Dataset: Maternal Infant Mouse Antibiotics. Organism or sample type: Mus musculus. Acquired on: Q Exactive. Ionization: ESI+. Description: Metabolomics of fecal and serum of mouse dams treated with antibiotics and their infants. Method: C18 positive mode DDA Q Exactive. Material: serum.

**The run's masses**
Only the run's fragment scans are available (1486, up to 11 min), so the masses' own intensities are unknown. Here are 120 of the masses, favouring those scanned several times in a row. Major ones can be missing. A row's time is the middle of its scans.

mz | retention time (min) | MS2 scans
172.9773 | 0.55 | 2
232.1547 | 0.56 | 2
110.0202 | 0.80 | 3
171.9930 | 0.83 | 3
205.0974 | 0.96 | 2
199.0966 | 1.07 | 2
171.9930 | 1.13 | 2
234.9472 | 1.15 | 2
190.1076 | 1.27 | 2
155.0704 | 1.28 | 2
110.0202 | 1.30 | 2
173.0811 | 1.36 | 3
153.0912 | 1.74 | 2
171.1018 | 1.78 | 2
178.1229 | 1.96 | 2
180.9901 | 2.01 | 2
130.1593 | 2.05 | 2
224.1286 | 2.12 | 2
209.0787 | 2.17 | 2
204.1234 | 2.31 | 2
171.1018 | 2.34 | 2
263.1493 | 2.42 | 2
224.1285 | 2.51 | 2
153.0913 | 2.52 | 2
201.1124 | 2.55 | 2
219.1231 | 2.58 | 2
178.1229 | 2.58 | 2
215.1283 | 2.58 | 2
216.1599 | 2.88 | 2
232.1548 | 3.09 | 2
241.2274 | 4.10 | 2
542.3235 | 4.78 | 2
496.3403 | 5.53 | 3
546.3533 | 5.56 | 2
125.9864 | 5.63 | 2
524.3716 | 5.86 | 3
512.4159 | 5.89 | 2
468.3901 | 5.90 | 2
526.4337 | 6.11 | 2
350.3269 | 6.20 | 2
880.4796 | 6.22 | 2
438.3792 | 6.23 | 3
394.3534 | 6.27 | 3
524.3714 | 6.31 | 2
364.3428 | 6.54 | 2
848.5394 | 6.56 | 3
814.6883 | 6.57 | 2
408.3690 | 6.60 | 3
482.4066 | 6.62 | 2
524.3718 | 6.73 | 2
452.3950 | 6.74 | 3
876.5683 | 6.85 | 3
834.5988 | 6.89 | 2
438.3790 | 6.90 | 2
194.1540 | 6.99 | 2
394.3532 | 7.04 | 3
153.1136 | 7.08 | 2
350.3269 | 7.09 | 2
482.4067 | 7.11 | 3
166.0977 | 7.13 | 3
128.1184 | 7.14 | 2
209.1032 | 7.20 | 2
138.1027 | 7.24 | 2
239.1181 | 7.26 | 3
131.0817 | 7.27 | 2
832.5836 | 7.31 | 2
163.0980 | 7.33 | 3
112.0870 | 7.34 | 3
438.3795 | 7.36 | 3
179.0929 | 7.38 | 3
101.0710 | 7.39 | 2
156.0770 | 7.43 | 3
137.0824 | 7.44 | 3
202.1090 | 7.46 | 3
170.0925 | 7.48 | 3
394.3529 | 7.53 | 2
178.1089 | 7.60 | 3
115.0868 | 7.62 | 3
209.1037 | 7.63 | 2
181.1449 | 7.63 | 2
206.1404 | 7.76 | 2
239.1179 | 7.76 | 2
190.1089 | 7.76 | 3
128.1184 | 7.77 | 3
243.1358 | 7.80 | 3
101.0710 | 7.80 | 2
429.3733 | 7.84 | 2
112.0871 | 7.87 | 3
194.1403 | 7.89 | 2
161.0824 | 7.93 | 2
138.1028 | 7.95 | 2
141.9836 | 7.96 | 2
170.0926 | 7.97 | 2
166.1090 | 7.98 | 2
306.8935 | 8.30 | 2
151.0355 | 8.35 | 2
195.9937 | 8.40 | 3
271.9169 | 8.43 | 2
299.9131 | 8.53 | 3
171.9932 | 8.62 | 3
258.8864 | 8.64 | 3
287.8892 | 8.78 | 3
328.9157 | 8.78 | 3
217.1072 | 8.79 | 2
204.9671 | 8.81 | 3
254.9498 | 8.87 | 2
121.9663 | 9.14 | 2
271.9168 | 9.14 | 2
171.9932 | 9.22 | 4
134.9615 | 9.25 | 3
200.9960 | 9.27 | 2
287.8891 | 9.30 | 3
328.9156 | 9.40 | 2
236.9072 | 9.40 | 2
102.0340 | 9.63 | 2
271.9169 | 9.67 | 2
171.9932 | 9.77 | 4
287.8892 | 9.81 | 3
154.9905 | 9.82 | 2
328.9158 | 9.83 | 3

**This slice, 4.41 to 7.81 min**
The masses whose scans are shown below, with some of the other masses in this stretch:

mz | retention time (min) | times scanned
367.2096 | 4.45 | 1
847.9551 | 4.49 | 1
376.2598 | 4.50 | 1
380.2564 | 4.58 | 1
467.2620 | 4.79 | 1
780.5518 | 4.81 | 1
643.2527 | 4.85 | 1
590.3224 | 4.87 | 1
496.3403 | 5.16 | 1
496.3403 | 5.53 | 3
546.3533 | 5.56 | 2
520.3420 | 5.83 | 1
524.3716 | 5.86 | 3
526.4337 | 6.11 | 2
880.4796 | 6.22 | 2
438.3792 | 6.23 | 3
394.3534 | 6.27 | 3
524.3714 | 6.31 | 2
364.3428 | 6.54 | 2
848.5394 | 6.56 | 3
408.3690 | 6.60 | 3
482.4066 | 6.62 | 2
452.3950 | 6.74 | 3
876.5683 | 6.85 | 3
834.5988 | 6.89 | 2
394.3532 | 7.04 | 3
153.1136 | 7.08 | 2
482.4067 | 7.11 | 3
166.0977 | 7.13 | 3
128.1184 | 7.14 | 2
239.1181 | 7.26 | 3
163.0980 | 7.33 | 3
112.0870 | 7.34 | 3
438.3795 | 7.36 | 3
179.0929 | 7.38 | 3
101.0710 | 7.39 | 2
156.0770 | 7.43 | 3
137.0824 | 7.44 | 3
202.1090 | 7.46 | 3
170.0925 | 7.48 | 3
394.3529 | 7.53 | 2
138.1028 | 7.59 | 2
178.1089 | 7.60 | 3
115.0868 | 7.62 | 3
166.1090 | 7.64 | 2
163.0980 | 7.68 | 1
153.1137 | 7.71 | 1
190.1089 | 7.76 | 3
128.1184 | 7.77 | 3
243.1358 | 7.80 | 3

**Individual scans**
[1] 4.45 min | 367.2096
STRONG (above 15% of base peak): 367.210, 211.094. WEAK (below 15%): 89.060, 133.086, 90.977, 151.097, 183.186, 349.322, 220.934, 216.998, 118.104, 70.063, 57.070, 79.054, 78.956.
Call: Ion C18H32NaO6+, likely [M+Na]+ of C18H32O6; structure open. Estimated probability 0.78.
Peak formulas, by exact mass:
- m/z 367.210 C18H32NaO6+ (precursor)
- m/z 211.094 C9H16NaO4+
- m/z 151.097 C6H15O4+
- m/z 133.086 C6H13O3+
- m/z 89.060 C4H9O2+
- m/z 79.054 C6H7+
- m/z 57.070 C4H9+

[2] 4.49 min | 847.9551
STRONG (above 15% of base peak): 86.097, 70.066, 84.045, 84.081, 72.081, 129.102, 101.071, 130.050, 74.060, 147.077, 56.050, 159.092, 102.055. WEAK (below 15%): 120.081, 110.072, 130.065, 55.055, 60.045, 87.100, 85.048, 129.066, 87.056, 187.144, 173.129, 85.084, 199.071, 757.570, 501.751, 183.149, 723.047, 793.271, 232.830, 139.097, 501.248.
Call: Fragments with one fitting formula: 173.129 C8H17N2O2+, 159.092 C10H11N2+, 147.077 C5H11N2O3+, 130.065 C9H8N+, 130.050 C5H8NO3+, 129.102 C6H13N2O+, 129.066 C5H9N2O2+, 120.081 C8H10N+, 110.072 C5H8N3+, 102.055 C4H8NO2+, 101.071 C4H9N2O+, 87.056 C3H7N2O+, 86.097 C5H12N+, 84.081 C5H10N+, 84.045 C4H6NO+, 74.060 C3H8NO+, 72.081 C4H10N+, 70.066 C4H8N+, 60.045 C2H6NO+, 56.050 C3H6N+, 55.055 C4H7+. Often a marker: 159.092 (tryptophan immonium), 86.097 (leucine or isoleucine immonium), 84.081 (lysine or pipecolate immonium); isomers are possible. No confident formula. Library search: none.

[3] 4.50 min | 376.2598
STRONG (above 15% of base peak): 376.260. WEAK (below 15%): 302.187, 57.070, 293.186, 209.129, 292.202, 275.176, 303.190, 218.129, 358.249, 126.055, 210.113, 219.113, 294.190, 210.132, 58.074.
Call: [M+H]+ of C21H33N3O3, probably CC(C)(C)C(=O)Nc1cc(NC(=O)C(C)(C)C)cc(NC(=O)C(C)(C)C)c1. Estimated probability 0.74.
Structure candidates for C21H33N3O3 [M+H]+, most likely first:
- 0.74 CC(C)(C)C(=O)Nc1cc(NC(=O)C(C)(C)C)cc(NC(=O)C(C)(C)C)c1
- 0.26 not listed
Peak formulas, by exact mass:
- m/z 376.260 C21H34N3O3+ (precursor)
- m/z 358.249 C21H32N3O2+ loss of H2O
- m/z 302.187 C17H24N3O2+ loss of C4H10O
- m/z 293.186 C16H25N2O3+ loss of C5H9N
- m/z 292.202 C16H26N3O2+ from *Nc1cc(NC(=O)C(C)(C)C)cc(NC(=O)C(C)(C)C)c1
- m/z 275.176 C16H23N2O2+ from *c1cc(NC(=O)C(C)(C)C)cc(NC(=O)C(C)(C)C)c1
- m/z 219.113 C12H15N2O2+
- m/z 218.129 C12H16N3O+
- m/z 210.113 C11H16NO3+
- m/z 209.129 C11H17N2O2+
- m/z 126.055 C6H8NO2+
- m/z 57.070 C4H9+ from *C(C)(C)C

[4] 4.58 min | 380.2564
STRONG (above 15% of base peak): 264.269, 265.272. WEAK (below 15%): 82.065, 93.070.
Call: Probably SPBP 18:1;O2, C18H38NO5P, as [M+H]+. Some main peaks are unassigned, so the spectrum may be mixed.

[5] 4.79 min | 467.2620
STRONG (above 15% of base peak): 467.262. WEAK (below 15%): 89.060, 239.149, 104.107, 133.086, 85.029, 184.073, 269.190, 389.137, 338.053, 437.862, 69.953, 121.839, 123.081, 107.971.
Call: Fragments with one fitting formula: 133.086 C6H13O3+, 123.081 C8H11O+, 104.107 C5H14NO+, 89.060 C4H9O2+, 85.029 C4H5O2+. Often a marker: 133.086 (polyethylene glycol unit), 104.107 (choline), 89.060 (polyethylene glycol unit); isomers are possible. No confident formula. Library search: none.

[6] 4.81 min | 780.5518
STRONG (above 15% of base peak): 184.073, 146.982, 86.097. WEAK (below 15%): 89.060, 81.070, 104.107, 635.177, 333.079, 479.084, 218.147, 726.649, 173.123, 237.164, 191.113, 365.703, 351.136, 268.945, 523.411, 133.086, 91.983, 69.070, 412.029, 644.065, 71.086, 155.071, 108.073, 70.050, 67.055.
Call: Ion formula probably C42H80NNaO8P+. Estimated probability 0.88. Likely class: Glycerophospholipids.
Peak formulas, by exact mass:
- m/z 237.164 C18H21+
- m/z 155.071 C8H11O3+
- m/z 146.982 C2H5NaO4P+
- m/z 104.107 C5H14NO+
- m/z 86.097 C5H12N+
- m/z 81.070 C6H9+
- m/z 71.086 C5H11+
- m/z 69.070 C5H9+
- m/z 67.055 C5H7+

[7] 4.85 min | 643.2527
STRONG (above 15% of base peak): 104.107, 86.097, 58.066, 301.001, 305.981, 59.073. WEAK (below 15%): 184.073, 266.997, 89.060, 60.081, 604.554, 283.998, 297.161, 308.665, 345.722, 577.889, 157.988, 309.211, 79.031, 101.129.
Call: Fragments with one fitting formula: 104.107 C5H14NO+, 89.060 C4H9O2+, 86.097 C5H12N+, 60.081 C3H10N+, 58.066 C3H8N+. Often a marker: 104.107 (choline); isomers are possible. No confident formula. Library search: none.

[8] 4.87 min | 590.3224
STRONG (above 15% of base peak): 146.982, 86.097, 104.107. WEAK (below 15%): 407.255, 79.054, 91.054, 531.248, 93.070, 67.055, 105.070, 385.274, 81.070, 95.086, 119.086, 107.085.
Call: A weak lead: LPC 22:6, C30H50NO7P, [M+Na]+. Estimated probability 0.59.
Peak formulas, by exact mass:
- m/z 531.248 C27H41NaO7P+ loss of C3H9N
- m/z 407.255 C18H41NaO6P+
- m/z 385.274 C25H37O3+
- m/z 146.982 C2H5NaO4P+
- m/z 119.086 C9H11+
- m/z 107.085 C8H11+
- m/z 105.070 C8H9+
- m/z 104.107 C5H14NO+
- m/z 95.086 C7H11+
- m/z 93.070 C7H9+
- m/z 91.054 C7H7+
- m/z 86.097 C5H12N+
- m/z 81.070 C6H9+
- m/z 79.054 C6H7+
- m/z 67.055 C5H7+

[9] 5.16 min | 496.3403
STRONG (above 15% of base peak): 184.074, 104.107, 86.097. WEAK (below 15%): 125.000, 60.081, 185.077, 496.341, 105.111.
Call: lysophosphatidylcholine; LPC 16:0; C24H50NO7P; [M+H]+. The spectrum gives chain length, not branching or attachment site.
Peak formulas, by exact mass:
- m/z 496.341 C24H51NO7P+ (precursor)
- m/z 184.074 C5H15NO4P+
- m/z 125.000 C2H6O4P+
- m/z 104.107 C5H14NO+
- m/z 86.097 C5H12N+
- m/z 60.081 C3H10N+

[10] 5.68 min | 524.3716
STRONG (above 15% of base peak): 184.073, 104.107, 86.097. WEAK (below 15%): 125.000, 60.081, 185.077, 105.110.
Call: Lipid: LPC 18:0 (C26H54NO7P, [M+H]+). Branching and the place of the chain on the backbone are not determined.
Peak formulas, by exact mass:
- m/z 184.073 C5H15NO4P+
- m/z 125.000 C2H6O4P+
- m/z 104.107 C5H14NO+
- m/z 86.097 C5H12N+
- m/z 60.081 C3H10N+

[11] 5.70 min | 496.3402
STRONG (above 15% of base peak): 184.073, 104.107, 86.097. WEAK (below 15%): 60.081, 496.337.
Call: LPC 16:0, C24H50NO7P, [M+H]+; lysophosphatidylcholine by its class-specific fragments. The spectrum gives chain length, not branching or attachment site.
Peak formulas, by exact mass:
- m/z 496.337 C24H51NO7P+ (precursor)
- m/z 184.073 C5H15NO4P+
- m/z 104.107 C5H14NO+
- m/z 86.097 C5H12N+
- m/z 60.081 C3H10N+

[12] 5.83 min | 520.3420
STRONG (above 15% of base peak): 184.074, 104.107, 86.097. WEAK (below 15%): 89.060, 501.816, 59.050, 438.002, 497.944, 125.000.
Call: Fragments are those of a lysophosphatidylcholine. Mass fits LPC 18:2, C26H50NO7P, as [M+H]+.
Peak formulas, by exact mass:
- m/z 184.074 C5H15NO4P+
- m/z 125.000 C2H6O4P+
- m/z 104.107 C5H14NO+
- m/z 86.097 C5H12N+
- m/z 59.050 C3H7O+

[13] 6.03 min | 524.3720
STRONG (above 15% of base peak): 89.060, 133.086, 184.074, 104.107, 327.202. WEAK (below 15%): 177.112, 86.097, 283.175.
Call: Level 3: LPC 18:0 | C26H54NO7P | [M+H]+.
Peak formulas, by exact mass:
- m/z 184.074 C5H15NO4P+
- m/z 104.107 C5H14NO+
- m/z 86.097 C5H12N+

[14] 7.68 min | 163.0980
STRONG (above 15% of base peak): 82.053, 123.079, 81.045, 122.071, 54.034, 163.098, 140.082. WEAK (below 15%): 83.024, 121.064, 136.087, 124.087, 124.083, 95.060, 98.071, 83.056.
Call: Composition C8H11N4+; not identified further. Estimated probability 1.00.
Peak formulas, by exact mass:
- m/z 163.098 C8H11N4+ (precursor)
- m/z 136.087 C7H10N3+ loss of HCN
- m/z 124.087 C6H10N3+ loss of C2HN
- m/z 123.079 C6H9N3+•
- m/z 122.071 C6H8N3+ loss of C2H3N
- m/z 98.071 C4H8N3+ loss of C4H3N
- m/z 95.060 C5H7N2+ loss of C3H4N2
- m/z 81.045 C4H5N2+ loss of C4H6N2
- m/z 54.034 C3H4N+

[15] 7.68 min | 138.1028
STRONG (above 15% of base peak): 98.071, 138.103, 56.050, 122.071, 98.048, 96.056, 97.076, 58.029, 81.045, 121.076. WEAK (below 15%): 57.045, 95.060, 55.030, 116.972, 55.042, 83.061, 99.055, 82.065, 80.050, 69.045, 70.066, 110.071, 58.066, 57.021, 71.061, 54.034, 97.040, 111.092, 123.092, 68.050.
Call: Composition C7H12N3+; not identified further. Estimated probability 0.98.
Peak formulas, by exact mass:
- m/z 138.103 C7H12N3+ (precursor)
- m/z 122.071 C6H8N3+ loss of CH4
- m/z 121.076 C7H9N2+ loss of NH3
- m/z 111.092 C6H11N2+ loss of HCN
- m/z 110.071 C5H8N3+ loss of C2H4
- m/z 98.071 C4H8N3+ loss of C3H4
- m/z 97.076 C5H9N2+ loss of C2H3N
- m/z 96.056 C4H6N3+ loss of C3H6
- m/z 95.060 C5H7N2+ loss of C2H5N
- m/z 83.061 C4H7N2+ loss of C3H5N
- m/z 82.065 C5H8N+ loss of C2H4N2
- m/z 81.045 C4H5N2+ loss of C3H7N
- m/z 80.050 C5H6N+ loss of C2H6N2
- m/z 71.061 C3H7N2+ loss of C4H5N
- m/z 70.066 C4H8N+ loss of C3H4N2
- m/z 69.045 C3H5N2+ loss of C4H7N
- m/z 68.050 C4H6N+ loss of C3H6N2
- m/z 58.066 C3H8N+ loss of C4H4N2
- m/z 57.045 C2H5N2+ loss of C5H7N
- m/z 56.050 C3H6N+ loss of C4H6N2
- m/z 55.030 C2H3N2+ loss of C5H9N
- m/z 54.034 C3H4N+ loss of C4H8N2

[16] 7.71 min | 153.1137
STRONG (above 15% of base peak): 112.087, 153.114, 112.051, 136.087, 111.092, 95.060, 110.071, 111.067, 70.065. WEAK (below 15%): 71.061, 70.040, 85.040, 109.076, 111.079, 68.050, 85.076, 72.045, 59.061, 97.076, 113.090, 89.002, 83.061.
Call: Composition C7H13N4+; not identified further. Estimated probability 0.99.
Peak formulas, by exact mass:
- m/z 153.114 C7H13N4+ (precursor)
- m/z 136.087 C7H10N3+ loss of NH3
- m/z 112.087 C5H10N3+ loss of C2H3N
- m/z 111.092 C6H11N2+ loss of CH2N2
- m/z 111.067 C4H7N4+ loss of C3H6
- m/z 110.071 C5H8N3+ loss of C2H5N
- m/z 109.076 C6H9N2+ loss of CH4N2
- m/z 97.076 C5H9N2+ loss of C2H4N2
- m/z 95.060 C5H7N2+ loss of C2H6N2
- m/z 85.076 C4H9N2+ loss of C3H4N2
- m/z 83.061 C4H7N2+ loss of C3H6N2
- m/z 71.061 C3H7N2+ loss of C4H6N2
- m/z 70.065 C4H8N+ loss of C3H5N3
- m/z 68.050 C4H6N+ loss of C3H7N3
- m/z 59.061 C2H7N2+ loss of C5H6N2

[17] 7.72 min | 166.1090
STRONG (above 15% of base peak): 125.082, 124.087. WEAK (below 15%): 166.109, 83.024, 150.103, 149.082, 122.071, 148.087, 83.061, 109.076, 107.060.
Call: Composition C7H12N5+; not identified further. Estimated probability 1.00.
Peak formulas, by exact mass:
- m/z 166.109 C7H12N5+ (precursor)
- m/z 149.082 C7H9N4+ loss of NH3
- m/z 125.082 C5H9N4+ loss of C2H3N
- m/z 124.087 C6H10N3+ loss of CH2N2
- m/z 122.071 C6H8N3+ loss of CH4N2
- m/z 109.076 C6H9N2+ loss of CH3N3
- m/z 107.060 C6H7N2+ loss of CH5N3
- m/z 83.061 C4H7N2+ loss of C3H5N3

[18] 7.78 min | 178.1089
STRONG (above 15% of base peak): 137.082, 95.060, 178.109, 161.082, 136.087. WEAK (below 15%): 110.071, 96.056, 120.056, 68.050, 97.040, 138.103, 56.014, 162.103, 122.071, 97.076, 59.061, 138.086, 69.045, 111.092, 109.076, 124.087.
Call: Composition C8H12N5+; not identified further. Estimated probability 1.00.
Peak formulas, by exact mass:
- m/z 178.109 C8H12N5+ (precursor)
- m/z 161.082 C8H9N4+ loss of NH3
- m/z 138.103 C7H12N3+ loss of CN2
- m/z 137.082 C6H9N4+ loss of C2H3N
- m/z 136.087 C7H10N3+ loss of CH2N2
- m/z 124.087 C6H10N3+ loss of C2H2N2
- m/z 122.071 C6H8N3+ loss of C2H4N2
- m/z 120.056 C6H6N3+ loss of C2H6N2
- m/z 111.092 C6H11N2+ loss of C2HN3
- m/z 110.071 C5H8N3+ loss of C3H4N2
- m/z 109.076 C6H9N2+ loss of C2H3N3
- m/z 97.076 C5H9N2+ loss of C3H3N3
- m/z 96.056 C4H6N3+ loss of C4H6N2
- m/z 95.060 C5H7N2+ loss of C3H5N3
- m/z 69.045 C3H5N2+
- m/z 68.050 C4H6N+
- m/z 59.061 C2H7N2+

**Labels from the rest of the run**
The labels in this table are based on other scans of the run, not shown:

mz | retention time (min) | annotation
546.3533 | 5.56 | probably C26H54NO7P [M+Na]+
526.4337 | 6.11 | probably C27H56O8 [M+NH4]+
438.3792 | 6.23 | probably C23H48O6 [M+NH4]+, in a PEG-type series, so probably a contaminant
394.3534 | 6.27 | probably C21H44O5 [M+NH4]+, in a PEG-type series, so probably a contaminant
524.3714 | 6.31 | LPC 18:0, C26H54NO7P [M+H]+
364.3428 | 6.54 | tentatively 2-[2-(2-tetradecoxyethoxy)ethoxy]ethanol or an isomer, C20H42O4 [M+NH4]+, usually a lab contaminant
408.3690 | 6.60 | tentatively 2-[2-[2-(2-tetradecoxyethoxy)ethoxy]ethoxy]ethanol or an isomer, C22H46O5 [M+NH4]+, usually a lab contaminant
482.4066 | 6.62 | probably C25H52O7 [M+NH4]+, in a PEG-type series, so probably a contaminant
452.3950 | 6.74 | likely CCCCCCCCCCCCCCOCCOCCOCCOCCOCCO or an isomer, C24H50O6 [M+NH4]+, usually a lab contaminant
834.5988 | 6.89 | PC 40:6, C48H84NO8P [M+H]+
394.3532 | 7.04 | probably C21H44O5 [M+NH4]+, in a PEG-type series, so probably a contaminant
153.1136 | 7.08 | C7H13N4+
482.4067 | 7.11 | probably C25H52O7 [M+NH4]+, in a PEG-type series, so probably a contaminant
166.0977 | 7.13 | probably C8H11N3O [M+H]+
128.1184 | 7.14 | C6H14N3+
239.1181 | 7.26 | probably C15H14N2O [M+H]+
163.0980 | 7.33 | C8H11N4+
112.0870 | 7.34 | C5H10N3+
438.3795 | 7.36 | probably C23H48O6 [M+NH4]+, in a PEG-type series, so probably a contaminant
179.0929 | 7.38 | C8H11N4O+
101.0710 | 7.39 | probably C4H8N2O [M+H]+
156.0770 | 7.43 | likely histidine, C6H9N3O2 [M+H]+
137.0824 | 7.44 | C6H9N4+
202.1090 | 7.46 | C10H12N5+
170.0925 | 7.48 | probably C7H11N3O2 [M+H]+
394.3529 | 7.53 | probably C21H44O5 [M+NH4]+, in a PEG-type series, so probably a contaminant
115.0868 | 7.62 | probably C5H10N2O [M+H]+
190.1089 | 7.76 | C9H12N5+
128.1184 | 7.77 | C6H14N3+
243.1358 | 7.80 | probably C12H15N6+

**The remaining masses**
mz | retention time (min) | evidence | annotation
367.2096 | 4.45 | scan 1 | probably C18H32O6 [M+Na]+
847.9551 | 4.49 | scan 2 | no label
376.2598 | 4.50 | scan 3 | likely CC(C)(C)C(=O)Nc1cc(NC(=O)C(C)(C)C)cc(NC(=O)C(C)(C)C)c1, C21H33N3O3 [M+H]+, usually a lab contaminant
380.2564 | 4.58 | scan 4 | likely SPBP 18:1;O2, C18H38NO5P [M+H]+ (the spectrum may be mixed)
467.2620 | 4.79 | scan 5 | no label
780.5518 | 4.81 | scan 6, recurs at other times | tentatively C42H80NNaO8P+ (perhaps background, or a peak's tail)
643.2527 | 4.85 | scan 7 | no label
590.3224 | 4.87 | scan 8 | tentatively LPC 22:6, C30H50NO7P [M+Na]+
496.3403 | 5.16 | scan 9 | LPC 16:0, C24H50NO7P [M+H]+
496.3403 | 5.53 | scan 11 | LPC 16:0, C24H50NO7P [M+H]+
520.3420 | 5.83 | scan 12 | LPC 18:2, C26H50NO7P [M+H]+
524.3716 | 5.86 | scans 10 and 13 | LPC 18:0, C26H54NO7P [M+H]+
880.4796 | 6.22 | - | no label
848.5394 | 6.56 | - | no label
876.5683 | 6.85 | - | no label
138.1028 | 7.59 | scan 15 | C7H12N3+
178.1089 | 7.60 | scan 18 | C8H12N5+
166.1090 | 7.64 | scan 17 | C7H12N5+
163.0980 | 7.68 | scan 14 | C8H11N4+
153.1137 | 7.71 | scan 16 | C7H13N4+